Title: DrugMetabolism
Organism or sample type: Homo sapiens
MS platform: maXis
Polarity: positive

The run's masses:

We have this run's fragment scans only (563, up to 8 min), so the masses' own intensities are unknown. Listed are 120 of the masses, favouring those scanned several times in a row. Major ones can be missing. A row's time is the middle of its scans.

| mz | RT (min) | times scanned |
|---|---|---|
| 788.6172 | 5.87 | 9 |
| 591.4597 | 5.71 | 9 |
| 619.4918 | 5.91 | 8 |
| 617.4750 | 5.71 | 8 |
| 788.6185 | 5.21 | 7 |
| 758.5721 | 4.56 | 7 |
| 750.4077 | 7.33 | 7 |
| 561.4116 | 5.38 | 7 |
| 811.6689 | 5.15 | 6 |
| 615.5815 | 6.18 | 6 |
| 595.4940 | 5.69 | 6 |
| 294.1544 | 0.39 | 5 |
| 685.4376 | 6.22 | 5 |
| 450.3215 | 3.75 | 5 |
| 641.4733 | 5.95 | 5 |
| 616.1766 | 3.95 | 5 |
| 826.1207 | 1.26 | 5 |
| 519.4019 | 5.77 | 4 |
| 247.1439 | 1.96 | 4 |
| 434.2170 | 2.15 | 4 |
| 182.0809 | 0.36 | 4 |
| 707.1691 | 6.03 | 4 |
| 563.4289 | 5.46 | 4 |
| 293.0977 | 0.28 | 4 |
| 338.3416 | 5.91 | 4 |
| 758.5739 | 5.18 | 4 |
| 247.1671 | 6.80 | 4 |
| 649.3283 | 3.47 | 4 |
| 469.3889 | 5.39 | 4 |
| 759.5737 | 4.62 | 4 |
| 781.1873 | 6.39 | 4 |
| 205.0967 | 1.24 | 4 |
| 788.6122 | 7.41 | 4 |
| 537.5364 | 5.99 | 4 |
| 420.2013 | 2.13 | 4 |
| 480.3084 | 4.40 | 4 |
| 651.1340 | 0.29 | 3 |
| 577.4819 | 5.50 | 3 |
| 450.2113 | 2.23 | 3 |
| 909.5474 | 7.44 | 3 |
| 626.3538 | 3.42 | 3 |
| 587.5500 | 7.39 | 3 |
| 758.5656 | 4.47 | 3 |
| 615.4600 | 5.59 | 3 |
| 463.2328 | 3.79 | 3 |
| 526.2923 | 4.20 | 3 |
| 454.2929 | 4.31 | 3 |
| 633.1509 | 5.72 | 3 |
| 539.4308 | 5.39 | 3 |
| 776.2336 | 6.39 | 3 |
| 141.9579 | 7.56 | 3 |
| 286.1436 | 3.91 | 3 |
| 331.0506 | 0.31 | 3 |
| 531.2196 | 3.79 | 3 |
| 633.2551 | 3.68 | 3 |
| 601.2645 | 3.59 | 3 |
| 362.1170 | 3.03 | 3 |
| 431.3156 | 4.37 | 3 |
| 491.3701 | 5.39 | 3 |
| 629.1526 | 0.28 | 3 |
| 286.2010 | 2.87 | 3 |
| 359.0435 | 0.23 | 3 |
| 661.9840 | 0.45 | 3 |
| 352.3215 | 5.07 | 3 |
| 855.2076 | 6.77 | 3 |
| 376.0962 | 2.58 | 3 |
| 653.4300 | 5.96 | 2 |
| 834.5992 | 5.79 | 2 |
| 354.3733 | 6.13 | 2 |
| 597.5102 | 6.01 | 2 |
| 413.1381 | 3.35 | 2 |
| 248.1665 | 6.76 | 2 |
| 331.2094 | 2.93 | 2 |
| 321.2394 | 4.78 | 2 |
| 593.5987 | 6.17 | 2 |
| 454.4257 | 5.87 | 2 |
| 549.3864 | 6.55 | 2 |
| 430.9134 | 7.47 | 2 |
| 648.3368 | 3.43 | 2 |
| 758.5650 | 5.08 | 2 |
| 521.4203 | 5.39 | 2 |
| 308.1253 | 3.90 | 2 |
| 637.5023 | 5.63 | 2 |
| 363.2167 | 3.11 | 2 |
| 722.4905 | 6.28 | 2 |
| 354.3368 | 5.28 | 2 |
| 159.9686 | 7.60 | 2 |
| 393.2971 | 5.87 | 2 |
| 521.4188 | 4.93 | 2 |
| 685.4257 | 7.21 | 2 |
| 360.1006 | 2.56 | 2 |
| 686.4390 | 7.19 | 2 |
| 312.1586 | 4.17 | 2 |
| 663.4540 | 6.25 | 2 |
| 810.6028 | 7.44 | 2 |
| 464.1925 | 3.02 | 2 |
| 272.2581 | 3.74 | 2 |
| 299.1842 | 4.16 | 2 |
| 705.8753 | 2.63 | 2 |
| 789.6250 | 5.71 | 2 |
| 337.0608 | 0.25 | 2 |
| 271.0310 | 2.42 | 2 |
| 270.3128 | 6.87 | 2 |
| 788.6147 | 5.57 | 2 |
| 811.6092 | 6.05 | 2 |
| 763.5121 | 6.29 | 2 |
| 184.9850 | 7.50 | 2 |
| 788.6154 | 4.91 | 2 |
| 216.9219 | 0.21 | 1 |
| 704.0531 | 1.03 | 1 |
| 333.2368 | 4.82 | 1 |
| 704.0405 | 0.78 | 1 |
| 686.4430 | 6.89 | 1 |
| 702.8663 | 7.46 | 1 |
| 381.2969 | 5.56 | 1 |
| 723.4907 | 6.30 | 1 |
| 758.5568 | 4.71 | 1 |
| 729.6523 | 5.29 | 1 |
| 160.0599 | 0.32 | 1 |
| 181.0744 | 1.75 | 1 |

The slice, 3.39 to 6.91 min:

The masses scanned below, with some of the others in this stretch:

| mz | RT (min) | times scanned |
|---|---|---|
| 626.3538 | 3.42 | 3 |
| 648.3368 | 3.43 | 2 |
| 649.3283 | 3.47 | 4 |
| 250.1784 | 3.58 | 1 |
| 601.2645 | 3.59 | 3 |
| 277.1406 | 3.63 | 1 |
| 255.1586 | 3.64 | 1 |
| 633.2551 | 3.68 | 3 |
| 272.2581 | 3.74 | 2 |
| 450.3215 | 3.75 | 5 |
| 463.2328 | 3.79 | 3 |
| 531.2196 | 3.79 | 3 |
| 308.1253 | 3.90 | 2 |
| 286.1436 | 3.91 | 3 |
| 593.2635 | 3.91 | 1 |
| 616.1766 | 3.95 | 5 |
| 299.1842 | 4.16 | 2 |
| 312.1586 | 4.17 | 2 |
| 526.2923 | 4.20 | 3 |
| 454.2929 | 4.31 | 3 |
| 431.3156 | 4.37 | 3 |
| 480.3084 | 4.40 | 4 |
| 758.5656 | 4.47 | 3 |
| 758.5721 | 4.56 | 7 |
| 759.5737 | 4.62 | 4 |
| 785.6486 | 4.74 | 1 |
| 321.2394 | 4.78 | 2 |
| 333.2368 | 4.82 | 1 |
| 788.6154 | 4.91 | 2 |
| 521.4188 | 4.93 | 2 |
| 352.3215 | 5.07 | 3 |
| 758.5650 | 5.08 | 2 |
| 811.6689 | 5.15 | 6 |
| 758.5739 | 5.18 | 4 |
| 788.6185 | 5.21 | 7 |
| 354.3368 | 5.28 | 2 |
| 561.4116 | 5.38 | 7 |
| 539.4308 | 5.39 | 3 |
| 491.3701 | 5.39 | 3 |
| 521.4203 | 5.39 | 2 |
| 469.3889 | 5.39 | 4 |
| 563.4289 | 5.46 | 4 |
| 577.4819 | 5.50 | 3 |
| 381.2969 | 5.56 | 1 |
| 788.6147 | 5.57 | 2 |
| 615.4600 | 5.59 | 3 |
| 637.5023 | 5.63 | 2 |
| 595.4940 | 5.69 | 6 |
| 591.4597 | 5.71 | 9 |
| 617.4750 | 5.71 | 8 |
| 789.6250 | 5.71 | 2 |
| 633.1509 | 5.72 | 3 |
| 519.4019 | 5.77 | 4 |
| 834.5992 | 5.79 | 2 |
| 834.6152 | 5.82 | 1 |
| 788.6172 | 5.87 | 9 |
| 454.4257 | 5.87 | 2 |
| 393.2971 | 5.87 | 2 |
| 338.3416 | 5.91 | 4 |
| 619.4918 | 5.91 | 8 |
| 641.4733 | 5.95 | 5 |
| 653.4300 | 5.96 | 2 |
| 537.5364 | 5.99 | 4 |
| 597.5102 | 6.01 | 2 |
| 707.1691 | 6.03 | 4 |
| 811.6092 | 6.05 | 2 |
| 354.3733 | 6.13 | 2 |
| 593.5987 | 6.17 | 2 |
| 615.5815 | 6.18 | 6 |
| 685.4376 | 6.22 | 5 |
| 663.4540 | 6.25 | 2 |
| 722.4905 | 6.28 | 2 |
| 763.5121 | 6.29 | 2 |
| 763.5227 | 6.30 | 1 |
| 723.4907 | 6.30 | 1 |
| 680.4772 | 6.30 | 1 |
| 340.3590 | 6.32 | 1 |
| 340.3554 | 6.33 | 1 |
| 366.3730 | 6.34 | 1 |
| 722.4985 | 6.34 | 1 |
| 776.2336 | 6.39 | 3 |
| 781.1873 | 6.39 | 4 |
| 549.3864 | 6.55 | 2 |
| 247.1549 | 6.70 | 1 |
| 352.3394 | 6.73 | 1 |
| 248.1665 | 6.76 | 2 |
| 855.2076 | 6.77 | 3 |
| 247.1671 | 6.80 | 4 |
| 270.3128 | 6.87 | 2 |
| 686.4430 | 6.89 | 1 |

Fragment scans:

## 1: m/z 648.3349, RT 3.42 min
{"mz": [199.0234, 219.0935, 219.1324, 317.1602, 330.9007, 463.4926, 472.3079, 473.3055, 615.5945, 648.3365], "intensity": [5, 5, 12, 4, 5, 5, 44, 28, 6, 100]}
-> Tentative composition C32H51NNaO11+. This scan alone may not settle the call.
Peak formulas, by exact mass:
  199.0234 = C8H7O6+
  219.1324 = C12H20NaO2+
  317.1602 = C15H25O7+
  648.3365 = precursor

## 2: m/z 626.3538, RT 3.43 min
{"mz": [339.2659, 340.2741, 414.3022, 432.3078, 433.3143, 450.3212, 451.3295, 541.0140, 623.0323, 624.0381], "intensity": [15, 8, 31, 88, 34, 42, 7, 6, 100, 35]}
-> C32H52NO11+; most likely C32H51NO11 as [M+H]+. No structure assigned.
Peak formulas, by exact mass:
  339.2659 = C24H35O+
  414.3022 = C26H40NO3+
  432.3078 = C26H42NO4+
  433.3143 = C23H45O7+
  450.3212 = C26H44NO5+
Chance of each structure for C32H51NO11 [M+H]+:
  Glycochenodeoxycholic acid 3-glucuronide, CC(CCC(=O)NCC(=O)O)C1CCC2C3C(O)CC4CC(OC5OC(C(=O)O)C(O)C(O)C5O)CCC4(C)C3CCC12C, p=0.24
  CC(CCC(=O)NCC(=O)O)C1CCC2C3CCC4CC(OC5OC(C(=O)O)C(O)C(O)C5O)CCC4(C)C3CC(O)C12C (in silico), p=0.05
  other, p=0.71

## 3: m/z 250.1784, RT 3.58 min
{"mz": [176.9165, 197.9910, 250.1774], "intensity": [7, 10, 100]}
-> Tentative composition C15H24NO2+. This scan alone may not settle the call.

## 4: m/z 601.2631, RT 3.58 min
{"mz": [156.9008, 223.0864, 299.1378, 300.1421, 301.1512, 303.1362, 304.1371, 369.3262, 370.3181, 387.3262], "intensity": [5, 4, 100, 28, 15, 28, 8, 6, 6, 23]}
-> Tentative composition C33H37N4O7+. This scan alone may not settle the call.
Peak formulas, by exact mass:
  223.0864 = C14H11N2O+
  299.1378 = C17H19N2O3+
  303.1362 = C21H19O2+

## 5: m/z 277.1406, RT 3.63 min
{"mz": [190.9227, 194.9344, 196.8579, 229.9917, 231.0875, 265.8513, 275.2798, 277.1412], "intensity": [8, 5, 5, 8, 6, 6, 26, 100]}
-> Tentative composition C16H21O4+. This scan alone may not settle the call.

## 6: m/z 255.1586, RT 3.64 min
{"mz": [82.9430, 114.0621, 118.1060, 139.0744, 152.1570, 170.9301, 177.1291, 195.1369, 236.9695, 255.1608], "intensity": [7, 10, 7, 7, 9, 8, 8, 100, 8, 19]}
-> C14H23O4+; most likely C14H22O4 as [M+H]+. No structure assigned. This scan alone may not settle the call.
Peak formulas, by exact mass:
  139.0744 = C8H11O2+
  195.1369 = C12H19O2+ (loss of C2H4O2)
  255.1608 = precursor

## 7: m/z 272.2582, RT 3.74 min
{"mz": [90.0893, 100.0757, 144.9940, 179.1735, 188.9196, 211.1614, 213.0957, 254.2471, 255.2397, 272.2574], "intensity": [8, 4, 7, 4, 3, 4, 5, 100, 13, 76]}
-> The ion is C16H34NO2+.
Peak formulas, by exact mass:
  90.0893 = C4H12NO+
  100.0757 = C5H10NO+
  254.2471 = C16H32NO+ (loss of H2O)
  272.2574 = precursor

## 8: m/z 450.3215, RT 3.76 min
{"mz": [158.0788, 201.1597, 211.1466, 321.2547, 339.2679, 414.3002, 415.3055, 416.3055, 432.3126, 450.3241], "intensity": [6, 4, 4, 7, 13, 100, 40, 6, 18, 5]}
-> Glycoursodeoxycholic acid, CC(CCC(=O)NCC(=O)O)C1CCC2C3C(O)CC4CC(O)CCC4(C)C3CCC12C or a close isomer (C26H43NO5, [M+H]+).
Peak formulas, by exact mass:
  158.0788 = C7H12NO3+
  321.2547 = C24H33+
  339.2679 = C24H35O+
  414.3002 = C26H40NO3+ (loss of 2 H2O)
  432.3126 = C26H42NO4+ (loss of H2O)
  450.3241 = precursor

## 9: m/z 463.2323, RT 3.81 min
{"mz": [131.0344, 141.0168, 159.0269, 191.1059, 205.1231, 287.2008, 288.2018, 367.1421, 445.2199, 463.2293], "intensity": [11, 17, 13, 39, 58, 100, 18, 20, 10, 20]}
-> The ion is C25H35O8+.
Peak formulas, by exact mass:
  131.0344 = C5H7O4+
  141.0168 = C6H5O4+
  159.0269 = C6H7O5+
  191.1059 = C12H15O2+
  205.1231 = C13H17O2+
  287.2008 = C19H27O2+
  445.2199 = C25H33O7+ (loss of H2O)
  463.2293 = precursor

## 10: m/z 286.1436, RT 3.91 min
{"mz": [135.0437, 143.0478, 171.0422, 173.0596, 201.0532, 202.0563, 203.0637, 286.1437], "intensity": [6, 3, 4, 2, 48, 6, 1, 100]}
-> Putatively Piperine (C17H19NO3, [M+H]+): O=C(C=CC=Cc1ccc2c(c1)OCO2)N1CCCCC1.
Peak formulas, by exact mass:
  135.0437 = C8H7O2+
  143.0478 = C10H7O+
  171.0422 = C11H7O2+
  173.0596 = C11H9O2+ (*C=CC=Cc1ccc2c(c1)OCO2)
  201.0532 = C12H9O3+ (*C(=O)C=CC=Cc1ccc2c(c1)OCO2)
  286.1437 = precursor

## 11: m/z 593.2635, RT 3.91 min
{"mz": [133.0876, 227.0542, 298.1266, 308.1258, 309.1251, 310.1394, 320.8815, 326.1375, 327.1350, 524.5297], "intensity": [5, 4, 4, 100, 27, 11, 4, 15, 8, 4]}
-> Appears at about the same time as scan 10, and together they fit one molecule, C17H19NO3, as [M+H]+ there and [2M+Na]+ here. So this ion is probably C34H38N2NaO6+.
Peak formulas, by exact mass:
  227.0542 = C10H11O6+

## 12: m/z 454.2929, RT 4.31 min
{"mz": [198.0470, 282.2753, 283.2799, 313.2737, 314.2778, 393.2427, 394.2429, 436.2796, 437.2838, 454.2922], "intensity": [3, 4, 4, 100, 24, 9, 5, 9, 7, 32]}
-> Lipid: LPE 16:0 (C21H44NO7P, [M+H]+).
Peak formulas, by exact mass:
  313.2737 = C19H37O3+
  436.2796 = C21H43NO6P+ (loss of H2O)
  454.2922 = precursor

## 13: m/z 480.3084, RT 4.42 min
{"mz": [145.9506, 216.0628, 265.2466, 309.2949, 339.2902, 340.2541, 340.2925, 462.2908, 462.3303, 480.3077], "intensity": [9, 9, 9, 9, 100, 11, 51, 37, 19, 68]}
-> LPE 18:1, C23H46NO7P, [M+H]+; lysophosphatidylethanolamine by its class-specific fragments.
Peak formulas, by exact mass:
  339.2902 = C21H39O3+
  480.3077 = precursor

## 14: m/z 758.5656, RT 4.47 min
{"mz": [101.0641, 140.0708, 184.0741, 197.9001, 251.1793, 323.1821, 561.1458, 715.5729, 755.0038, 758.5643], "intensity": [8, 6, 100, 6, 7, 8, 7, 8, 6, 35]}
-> [M+H]+ of PC 34:2, C42H80NO8P (rule-based lipid annotation).
Peak formulas, by exact mass:
  140.0708 = C7H10NO2+
  251.1793 = C19H23+
  323.1821 = C18H27O5+
  758.5643 = precursor

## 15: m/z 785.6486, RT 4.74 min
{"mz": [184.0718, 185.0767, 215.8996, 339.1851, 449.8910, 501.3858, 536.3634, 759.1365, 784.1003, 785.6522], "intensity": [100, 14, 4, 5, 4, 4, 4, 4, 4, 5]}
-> sphingomyelin; SM 40:2;O2; C45H89N2O6P; [M+H]+. Only the total of carbons and double bonds is known.
Peak formulas, by exact mass:
  184.0718 = C5H15NO4P+
  785.6522 = precursor

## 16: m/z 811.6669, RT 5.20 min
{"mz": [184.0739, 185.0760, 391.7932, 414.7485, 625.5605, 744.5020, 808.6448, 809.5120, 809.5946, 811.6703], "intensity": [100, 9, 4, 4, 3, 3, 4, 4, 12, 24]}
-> Level 3: SM 42:3;O2 | C47H91N2O6P | [M+H]+. Only the total of carbons and double bonds is known.

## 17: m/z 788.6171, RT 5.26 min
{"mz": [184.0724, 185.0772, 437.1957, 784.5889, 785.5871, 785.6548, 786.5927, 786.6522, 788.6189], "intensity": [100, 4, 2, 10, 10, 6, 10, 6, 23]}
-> Lipid: PC 36:1 (C44H86NO8P, [M+H]+).
Peak formulas, by exact mass:
  184.0724 = C5H15NO4P+
  788.6189 = precursor

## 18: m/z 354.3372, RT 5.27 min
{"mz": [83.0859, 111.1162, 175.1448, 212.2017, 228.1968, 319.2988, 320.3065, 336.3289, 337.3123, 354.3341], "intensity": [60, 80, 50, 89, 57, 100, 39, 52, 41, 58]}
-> C22H44NO2+; most likely C22H43NO2 as [M+H]+. No structure assigned.
Peak formulas, by exact mass:
  83.0859 = C6H11+
  111.1162 = C8H15+
  212.2017 = C13H26NO+
  228.1968 = C13H26NO2+
  319.2988 = C22H39O+ (loss of H2O + NH3)
  354.3341 = precursor
Chance of each structure for C22H43NO2 [M+H]+:
  CCCCCCCCC1OC1CCCCCCCCCCCC(N)=O (in silico), p=0.05
  other, p=0.95

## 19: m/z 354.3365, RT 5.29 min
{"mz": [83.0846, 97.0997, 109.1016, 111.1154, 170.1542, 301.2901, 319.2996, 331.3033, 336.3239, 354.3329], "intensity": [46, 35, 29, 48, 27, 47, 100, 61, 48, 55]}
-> The ion is C22H44NO2+.
Peak formulas, by exact mass:
  83.0846 = C6H11+
  97.0997 = C7H13+
  109.1016 = C8H13+
  111.1154 = C8H15+
  170.1542 = C10H20NO+
  301.2901 = C22H37+ (loss of 2 H2O + NH3)
  319.2996 = C22H39O+ (loss of H2O + NH3)
  336.3239 = C22H42NO+ (loss of H2O)
  354.3329 = precursor

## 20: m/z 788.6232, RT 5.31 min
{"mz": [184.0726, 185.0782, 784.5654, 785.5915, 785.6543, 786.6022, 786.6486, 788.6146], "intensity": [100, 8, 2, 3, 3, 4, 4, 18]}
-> C44H87NO8P+; most likely C44H86NO8P as [M+H]+. No structure assigned. Class: Glycerophospholipids.
Peak formulas, by exact mass:
  184.0726 = C5H15NO4P+
  788.6146 = precursor

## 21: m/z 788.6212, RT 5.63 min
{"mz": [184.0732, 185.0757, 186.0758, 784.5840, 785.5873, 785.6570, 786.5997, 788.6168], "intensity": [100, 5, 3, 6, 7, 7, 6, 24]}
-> C44H87NO8P+; most likely C44H86NO8P as [M+H]+. No structure assigned.

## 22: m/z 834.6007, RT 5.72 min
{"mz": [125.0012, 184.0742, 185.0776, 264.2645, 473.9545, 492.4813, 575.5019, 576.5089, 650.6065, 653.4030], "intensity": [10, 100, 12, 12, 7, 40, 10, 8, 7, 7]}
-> [M+H]+ of PC 40:6, C48H84NO8P (rule-based lipid annotation). Sum composition; the individual chains are not resolved.
Peak formulas, by exact mass:
  575.5019 = C37H67O4+
  650.6065 = C41H80NO4+

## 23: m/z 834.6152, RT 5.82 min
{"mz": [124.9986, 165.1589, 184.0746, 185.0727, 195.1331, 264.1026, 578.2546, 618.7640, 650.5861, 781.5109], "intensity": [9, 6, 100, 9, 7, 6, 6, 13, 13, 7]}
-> The ion is C47H90KNO6P+. This ion alone may not settle the call.

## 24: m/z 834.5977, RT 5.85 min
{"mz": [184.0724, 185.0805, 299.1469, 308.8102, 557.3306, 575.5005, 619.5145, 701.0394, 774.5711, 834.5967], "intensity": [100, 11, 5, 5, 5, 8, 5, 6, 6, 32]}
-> [M+H]+ of PC 40:6, C48H84NO8P (rule-based lipid annotation).
Peak formulas, by exact mass:
  184.0724 = C5H15NO4P+
  185.0805 = C9H13O4+
  575.5005 = C37H67O4+
  774.5711 = C46H81NO6P+ (loss of C2H4O2)
  834.5967 = precursor

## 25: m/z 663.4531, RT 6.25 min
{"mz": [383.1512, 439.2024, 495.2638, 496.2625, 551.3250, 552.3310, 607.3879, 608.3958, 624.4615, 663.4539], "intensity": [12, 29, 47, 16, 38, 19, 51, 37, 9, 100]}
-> Tentatively Tris(2,4-di-tert-butylphenyl)phosphate, CC(C)(C)c1ccc(OP(=O)(Oc2ccc(C(C)(C)C)cc2C(C)(C)C)Oc2ccc(C(C)(C)C)cc2C(C)(C)C)c(C(C)(C)C)c1 (C42H63O4P, [M+H]+).
Peak formulas, by exact mass:
  439.2024 = C26H32O4P+
  495.2638 = C30H40O4P+
  551.3250 = C34H48O4P+
  607.3879 = C38H56O4P+ (loss of C4H8)
  663.4539 = precursor
Chance of each structure for C42H63O4P [M+H]+:
  Tris(2,4-di-tert-butylphenyl)phosphate, CC(C)(C)c1ccc(OP(=O)(Oc2ccc(C(C)(C)C)cc2C(C)(C)C)Oc2ccc(C(C)(C)C)cc2C(C)(C)C)c(C(C)(C)C)c1, p=0.59
  tris(2,6-ditert-butylphenyl) phosphate, CC(C)(C)c1cccc(C(C)(C)C)c1OP(=O)(Oc1c(C(C)(C)C)cccc1C(C)(C)C)Oc1c(C(C)(C)C)cccc1C(C)(C)C, p=0.04
  tris(2,5-ditert-butylphenyl) phosphate, CC(C)(C)c1ccc(C(C)(C)C)c(OP(=O)(Oc2cc(C(C)(C)C)ccc2C(C)(C)C)Oc2cc(C(C)(C)C)ccc2C(C)(C)C)c1, p=0.04
  other, p=0.33

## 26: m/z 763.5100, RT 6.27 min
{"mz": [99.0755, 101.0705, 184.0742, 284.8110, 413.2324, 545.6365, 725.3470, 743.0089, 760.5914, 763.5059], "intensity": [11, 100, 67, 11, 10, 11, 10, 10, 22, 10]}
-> By mass alone: 101.0705 C4H9N2O+.

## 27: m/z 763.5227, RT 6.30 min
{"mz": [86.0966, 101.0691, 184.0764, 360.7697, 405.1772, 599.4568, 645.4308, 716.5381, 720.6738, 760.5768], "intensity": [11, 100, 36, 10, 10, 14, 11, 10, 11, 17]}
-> By mass alone: 101.0691 C4H9N2O+, 86.0966 C5H12N+.

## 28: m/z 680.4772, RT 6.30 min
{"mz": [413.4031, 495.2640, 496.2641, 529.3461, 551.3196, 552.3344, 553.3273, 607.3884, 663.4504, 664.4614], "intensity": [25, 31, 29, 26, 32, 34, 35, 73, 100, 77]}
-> Elutes with scan 25, and together they fit one molecule, C42H63O4P, as [M+H]+ there and [M+NH4]+ here. So this ion is probably C42H67NO4P+.
Peak formulas, by exact mass:
  495.2640 = C30H40O4P+
  496.2641 = C29H39NO4P+
  529.3461 = C32H50O4P+
  607.3884 = C38H56O4P+ (loss of C4H11N)
  663.4504 = C42H64O4P+ (loss of NH3)

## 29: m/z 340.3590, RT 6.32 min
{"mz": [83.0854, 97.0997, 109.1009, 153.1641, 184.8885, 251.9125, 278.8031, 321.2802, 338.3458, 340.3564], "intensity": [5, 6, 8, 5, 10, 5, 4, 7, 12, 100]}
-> Tentative composition C22H46NO+. This scan alone may not settle the call.

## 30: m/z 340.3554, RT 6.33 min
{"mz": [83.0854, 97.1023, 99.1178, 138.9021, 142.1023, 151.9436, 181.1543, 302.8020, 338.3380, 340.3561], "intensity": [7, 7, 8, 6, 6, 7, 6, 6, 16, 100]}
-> Tentative composition C22H46NO+. This scan alone may not settle the call.

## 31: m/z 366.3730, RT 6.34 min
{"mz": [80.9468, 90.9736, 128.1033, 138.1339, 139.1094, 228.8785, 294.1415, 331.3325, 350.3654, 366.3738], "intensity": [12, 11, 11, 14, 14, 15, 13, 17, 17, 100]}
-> Tentative composition C24H48NO+. This scan alone may not settle the call.

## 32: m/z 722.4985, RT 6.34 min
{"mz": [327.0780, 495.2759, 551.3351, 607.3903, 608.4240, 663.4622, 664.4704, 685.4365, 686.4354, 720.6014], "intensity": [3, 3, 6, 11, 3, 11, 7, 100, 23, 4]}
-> Formula candidates: C37H73NO10P+, score 0.10.

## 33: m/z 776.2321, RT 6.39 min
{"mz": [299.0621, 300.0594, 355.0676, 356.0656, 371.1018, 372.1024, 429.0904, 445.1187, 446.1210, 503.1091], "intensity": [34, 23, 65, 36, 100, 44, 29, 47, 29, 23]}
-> Reads as siloxane background ion. This scan alone may not settle the call.

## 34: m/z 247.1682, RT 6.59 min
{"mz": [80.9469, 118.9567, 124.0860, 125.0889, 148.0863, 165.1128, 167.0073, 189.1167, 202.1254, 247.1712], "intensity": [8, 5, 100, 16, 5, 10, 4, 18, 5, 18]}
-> Tentative composition C12H19N6+. This scan alone may not settle the call.
Peak formulas, by exact mass:
  124.0860 = C6H10N3+
  148.0863 = C8H10N3+ (loss of C4H9N3)
  165.1128 = C8H13N4+ (loss of C4H6N2)

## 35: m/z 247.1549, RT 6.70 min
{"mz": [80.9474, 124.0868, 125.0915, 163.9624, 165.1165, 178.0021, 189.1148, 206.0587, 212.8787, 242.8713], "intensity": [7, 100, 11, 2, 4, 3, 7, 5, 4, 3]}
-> Formula candidates: C12H23O5+, score 0.11.

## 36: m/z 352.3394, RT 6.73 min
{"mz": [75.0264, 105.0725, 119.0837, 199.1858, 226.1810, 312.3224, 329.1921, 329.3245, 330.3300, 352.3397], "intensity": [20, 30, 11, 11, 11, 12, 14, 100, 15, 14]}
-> Unassigned.

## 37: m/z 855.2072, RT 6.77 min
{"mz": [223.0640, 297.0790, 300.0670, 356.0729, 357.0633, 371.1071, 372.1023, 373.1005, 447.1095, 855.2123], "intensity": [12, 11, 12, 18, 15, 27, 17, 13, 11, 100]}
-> Reads as siloxane background ion. This scan alone may not settle the call.

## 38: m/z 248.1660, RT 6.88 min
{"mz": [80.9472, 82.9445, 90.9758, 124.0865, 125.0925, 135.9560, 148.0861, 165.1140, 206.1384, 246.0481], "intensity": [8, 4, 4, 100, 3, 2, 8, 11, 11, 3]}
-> Formula candidates: C15H22NO2+, score 0.45.

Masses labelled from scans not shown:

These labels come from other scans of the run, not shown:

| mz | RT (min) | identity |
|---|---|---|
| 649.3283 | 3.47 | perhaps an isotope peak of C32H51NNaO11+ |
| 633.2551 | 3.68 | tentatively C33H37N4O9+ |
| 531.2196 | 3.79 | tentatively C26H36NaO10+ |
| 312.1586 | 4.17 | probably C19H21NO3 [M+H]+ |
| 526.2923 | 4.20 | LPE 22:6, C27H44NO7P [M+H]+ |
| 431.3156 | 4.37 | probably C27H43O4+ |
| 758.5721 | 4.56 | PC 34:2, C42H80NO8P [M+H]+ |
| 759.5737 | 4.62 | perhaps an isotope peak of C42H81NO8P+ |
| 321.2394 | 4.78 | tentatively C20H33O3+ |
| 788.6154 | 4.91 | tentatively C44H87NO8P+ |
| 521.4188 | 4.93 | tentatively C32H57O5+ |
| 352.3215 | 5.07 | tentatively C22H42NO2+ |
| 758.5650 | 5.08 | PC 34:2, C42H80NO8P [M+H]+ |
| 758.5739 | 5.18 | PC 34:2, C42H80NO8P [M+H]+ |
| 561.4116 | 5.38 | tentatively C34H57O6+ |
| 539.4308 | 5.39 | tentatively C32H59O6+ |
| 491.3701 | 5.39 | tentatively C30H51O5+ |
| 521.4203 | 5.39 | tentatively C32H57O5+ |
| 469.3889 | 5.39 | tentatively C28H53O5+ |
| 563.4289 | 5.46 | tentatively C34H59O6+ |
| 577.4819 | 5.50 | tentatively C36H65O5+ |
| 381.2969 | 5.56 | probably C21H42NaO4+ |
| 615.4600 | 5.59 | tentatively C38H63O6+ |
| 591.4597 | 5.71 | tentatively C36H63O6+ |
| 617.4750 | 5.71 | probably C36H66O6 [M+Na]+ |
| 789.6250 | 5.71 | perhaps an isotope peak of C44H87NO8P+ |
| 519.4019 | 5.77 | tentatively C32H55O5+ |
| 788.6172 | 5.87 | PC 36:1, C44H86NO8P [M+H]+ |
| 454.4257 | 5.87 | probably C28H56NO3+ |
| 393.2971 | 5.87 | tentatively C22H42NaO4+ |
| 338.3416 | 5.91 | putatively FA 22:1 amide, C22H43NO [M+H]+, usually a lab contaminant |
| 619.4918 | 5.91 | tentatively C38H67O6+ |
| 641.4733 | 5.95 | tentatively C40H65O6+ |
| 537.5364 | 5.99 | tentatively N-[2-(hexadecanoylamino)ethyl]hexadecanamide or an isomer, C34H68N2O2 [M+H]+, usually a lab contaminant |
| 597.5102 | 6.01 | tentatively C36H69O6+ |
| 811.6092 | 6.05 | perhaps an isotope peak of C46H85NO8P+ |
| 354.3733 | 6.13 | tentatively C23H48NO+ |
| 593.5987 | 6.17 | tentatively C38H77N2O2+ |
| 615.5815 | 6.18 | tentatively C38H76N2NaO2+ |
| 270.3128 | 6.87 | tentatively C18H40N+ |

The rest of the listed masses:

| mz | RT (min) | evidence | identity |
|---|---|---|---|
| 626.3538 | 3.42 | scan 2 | probably C32H51NO11 [M+H]+ |
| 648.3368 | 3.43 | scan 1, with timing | probably [M+Na]+ of the molecule that gives 626.3538 (C32H51NO11) |
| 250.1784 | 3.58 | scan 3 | tentatively C15H24NO2+ |
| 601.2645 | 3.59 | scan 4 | tentatively C33H37N4O7+ |
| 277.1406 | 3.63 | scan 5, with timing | tentatively C16H21O4+, though it may just be [M+Na]+ of the molecule that gives 255.1586 (C14H22O4) |
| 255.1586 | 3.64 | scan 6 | probably C14H22O4 [M+H]+ |
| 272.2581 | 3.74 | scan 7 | C16H34NO2+ |
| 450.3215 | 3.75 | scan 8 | Glycoursodeoxycholic acid or an isomer, C26H43NO5 [M+H]+ |
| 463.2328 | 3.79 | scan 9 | C25H35O8+ |
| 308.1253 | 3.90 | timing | probably [M+Na]+ of the molecule that gives 286.1436 (putatively Piperine) |
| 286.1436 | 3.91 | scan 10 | putatively Piperine, C17H19NO3 [M+H]+ |
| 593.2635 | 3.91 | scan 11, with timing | probably [2M+Na]+ of the molecule that gives 286.1436 (putatively Piperine) |
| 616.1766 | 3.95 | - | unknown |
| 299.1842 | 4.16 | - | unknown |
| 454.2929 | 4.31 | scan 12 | LPE 16:0, C21H44NO7P [M+H]+ |
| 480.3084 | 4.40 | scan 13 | LPE 18:1, C23H46NO7P [M+H]+ |
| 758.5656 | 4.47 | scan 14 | PC 34:2, C42H80NO8P [M+H]+ |
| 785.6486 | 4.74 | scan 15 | SM 40:2;O2, C45H89N2O6P [M+H]+ |
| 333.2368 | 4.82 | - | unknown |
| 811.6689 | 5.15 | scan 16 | SM 42:3;O2, C47H91N2O6P [M+H]+ |
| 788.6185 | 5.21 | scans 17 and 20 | PC 36:1, C44H86NO8P [M+H]+ |
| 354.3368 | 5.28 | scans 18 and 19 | probably C22H43NO2 [M+H]+ |
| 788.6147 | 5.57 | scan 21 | probably C44H86NO8P [M+H]+ |
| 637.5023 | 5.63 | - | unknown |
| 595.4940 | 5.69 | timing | probably [M+H]+ of the molecule that gives 617.4750 (C36H66O6) |
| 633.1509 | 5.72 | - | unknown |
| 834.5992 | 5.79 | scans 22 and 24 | PC 40:6, C48H84NO8P [M+H]+ |
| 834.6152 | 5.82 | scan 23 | probably C47H90KNO6P+ |
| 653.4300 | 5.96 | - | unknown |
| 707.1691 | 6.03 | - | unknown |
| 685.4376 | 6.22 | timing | probably [M+Na]+ of the molecule that gives 663.4540 (tentatively Tris(2,4-di-tert-butylphenyl)phosphate), usually a lab contaminant |
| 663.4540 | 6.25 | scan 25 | tentatively Tris(2,4-di-tert-butylphenyl)phosphate, C42H63O4P [M+H]+, usually a lab contaminant |
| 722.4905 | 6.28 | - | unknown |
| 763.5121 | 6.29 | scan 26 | unknown |
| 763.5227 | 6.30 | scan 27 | unknown |
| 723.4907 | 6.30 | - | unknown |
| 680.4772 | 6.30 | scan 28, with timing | probably [M+NH4]+ of the molecule that gives 663.4540 (tentatively Tris(2,4-di-tert-butylphenyl)phosphate), usually a lab contaminant |
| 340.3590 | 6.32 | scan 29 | tentatively C22H46NO+ |
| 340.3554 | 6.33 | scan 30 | tentatively C22H46NO+ |
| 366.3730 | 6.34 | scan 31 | tentatively C24H48NO+ |
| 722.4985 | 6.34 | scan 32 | unknown |
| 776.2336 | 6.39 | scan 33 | probably a siloxane background ion |
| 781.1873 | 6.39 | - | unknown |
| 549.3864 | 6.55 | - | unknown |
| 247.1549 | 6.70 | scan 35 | unknown |
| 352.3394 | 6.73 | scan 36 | unknown |
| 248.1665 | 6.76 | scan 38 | unknown |
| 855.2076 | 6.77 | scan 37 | probably a siloxane background ion |
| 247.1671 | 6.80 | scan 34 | tentatively C12H19N6+ |
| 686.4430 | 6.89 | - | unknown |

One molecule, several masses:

- At 3.42 min, 2 masses probably come from one molecule, C32H51NO11: 626.3538 [M+H]+ and 648.3368 [M+Na]+.
- At 3.91 min, 3 masses probably come from one molecule, putatively Piperine (C17H19NO3): 286.1436 [M+H]+, 308.1253 [M+Na]+ and 593.2635 [2M+Na]+.
- At 5.71 min, 2 masses probably come from one molecule, C36H66O6: 617.4750 [M+Na]+ and 595.4940 [M+H]+.
- At 6.25 min, 3 masses probably come from one molecule, tentatively Tris(2,4-di-tert-butylphenyl)phosphate (C42H63O4P), usually a lab contaminant: 663.4540 [M+H]+, 685.4376 [M+Na]+ and 680.4772 [M+NH4]+.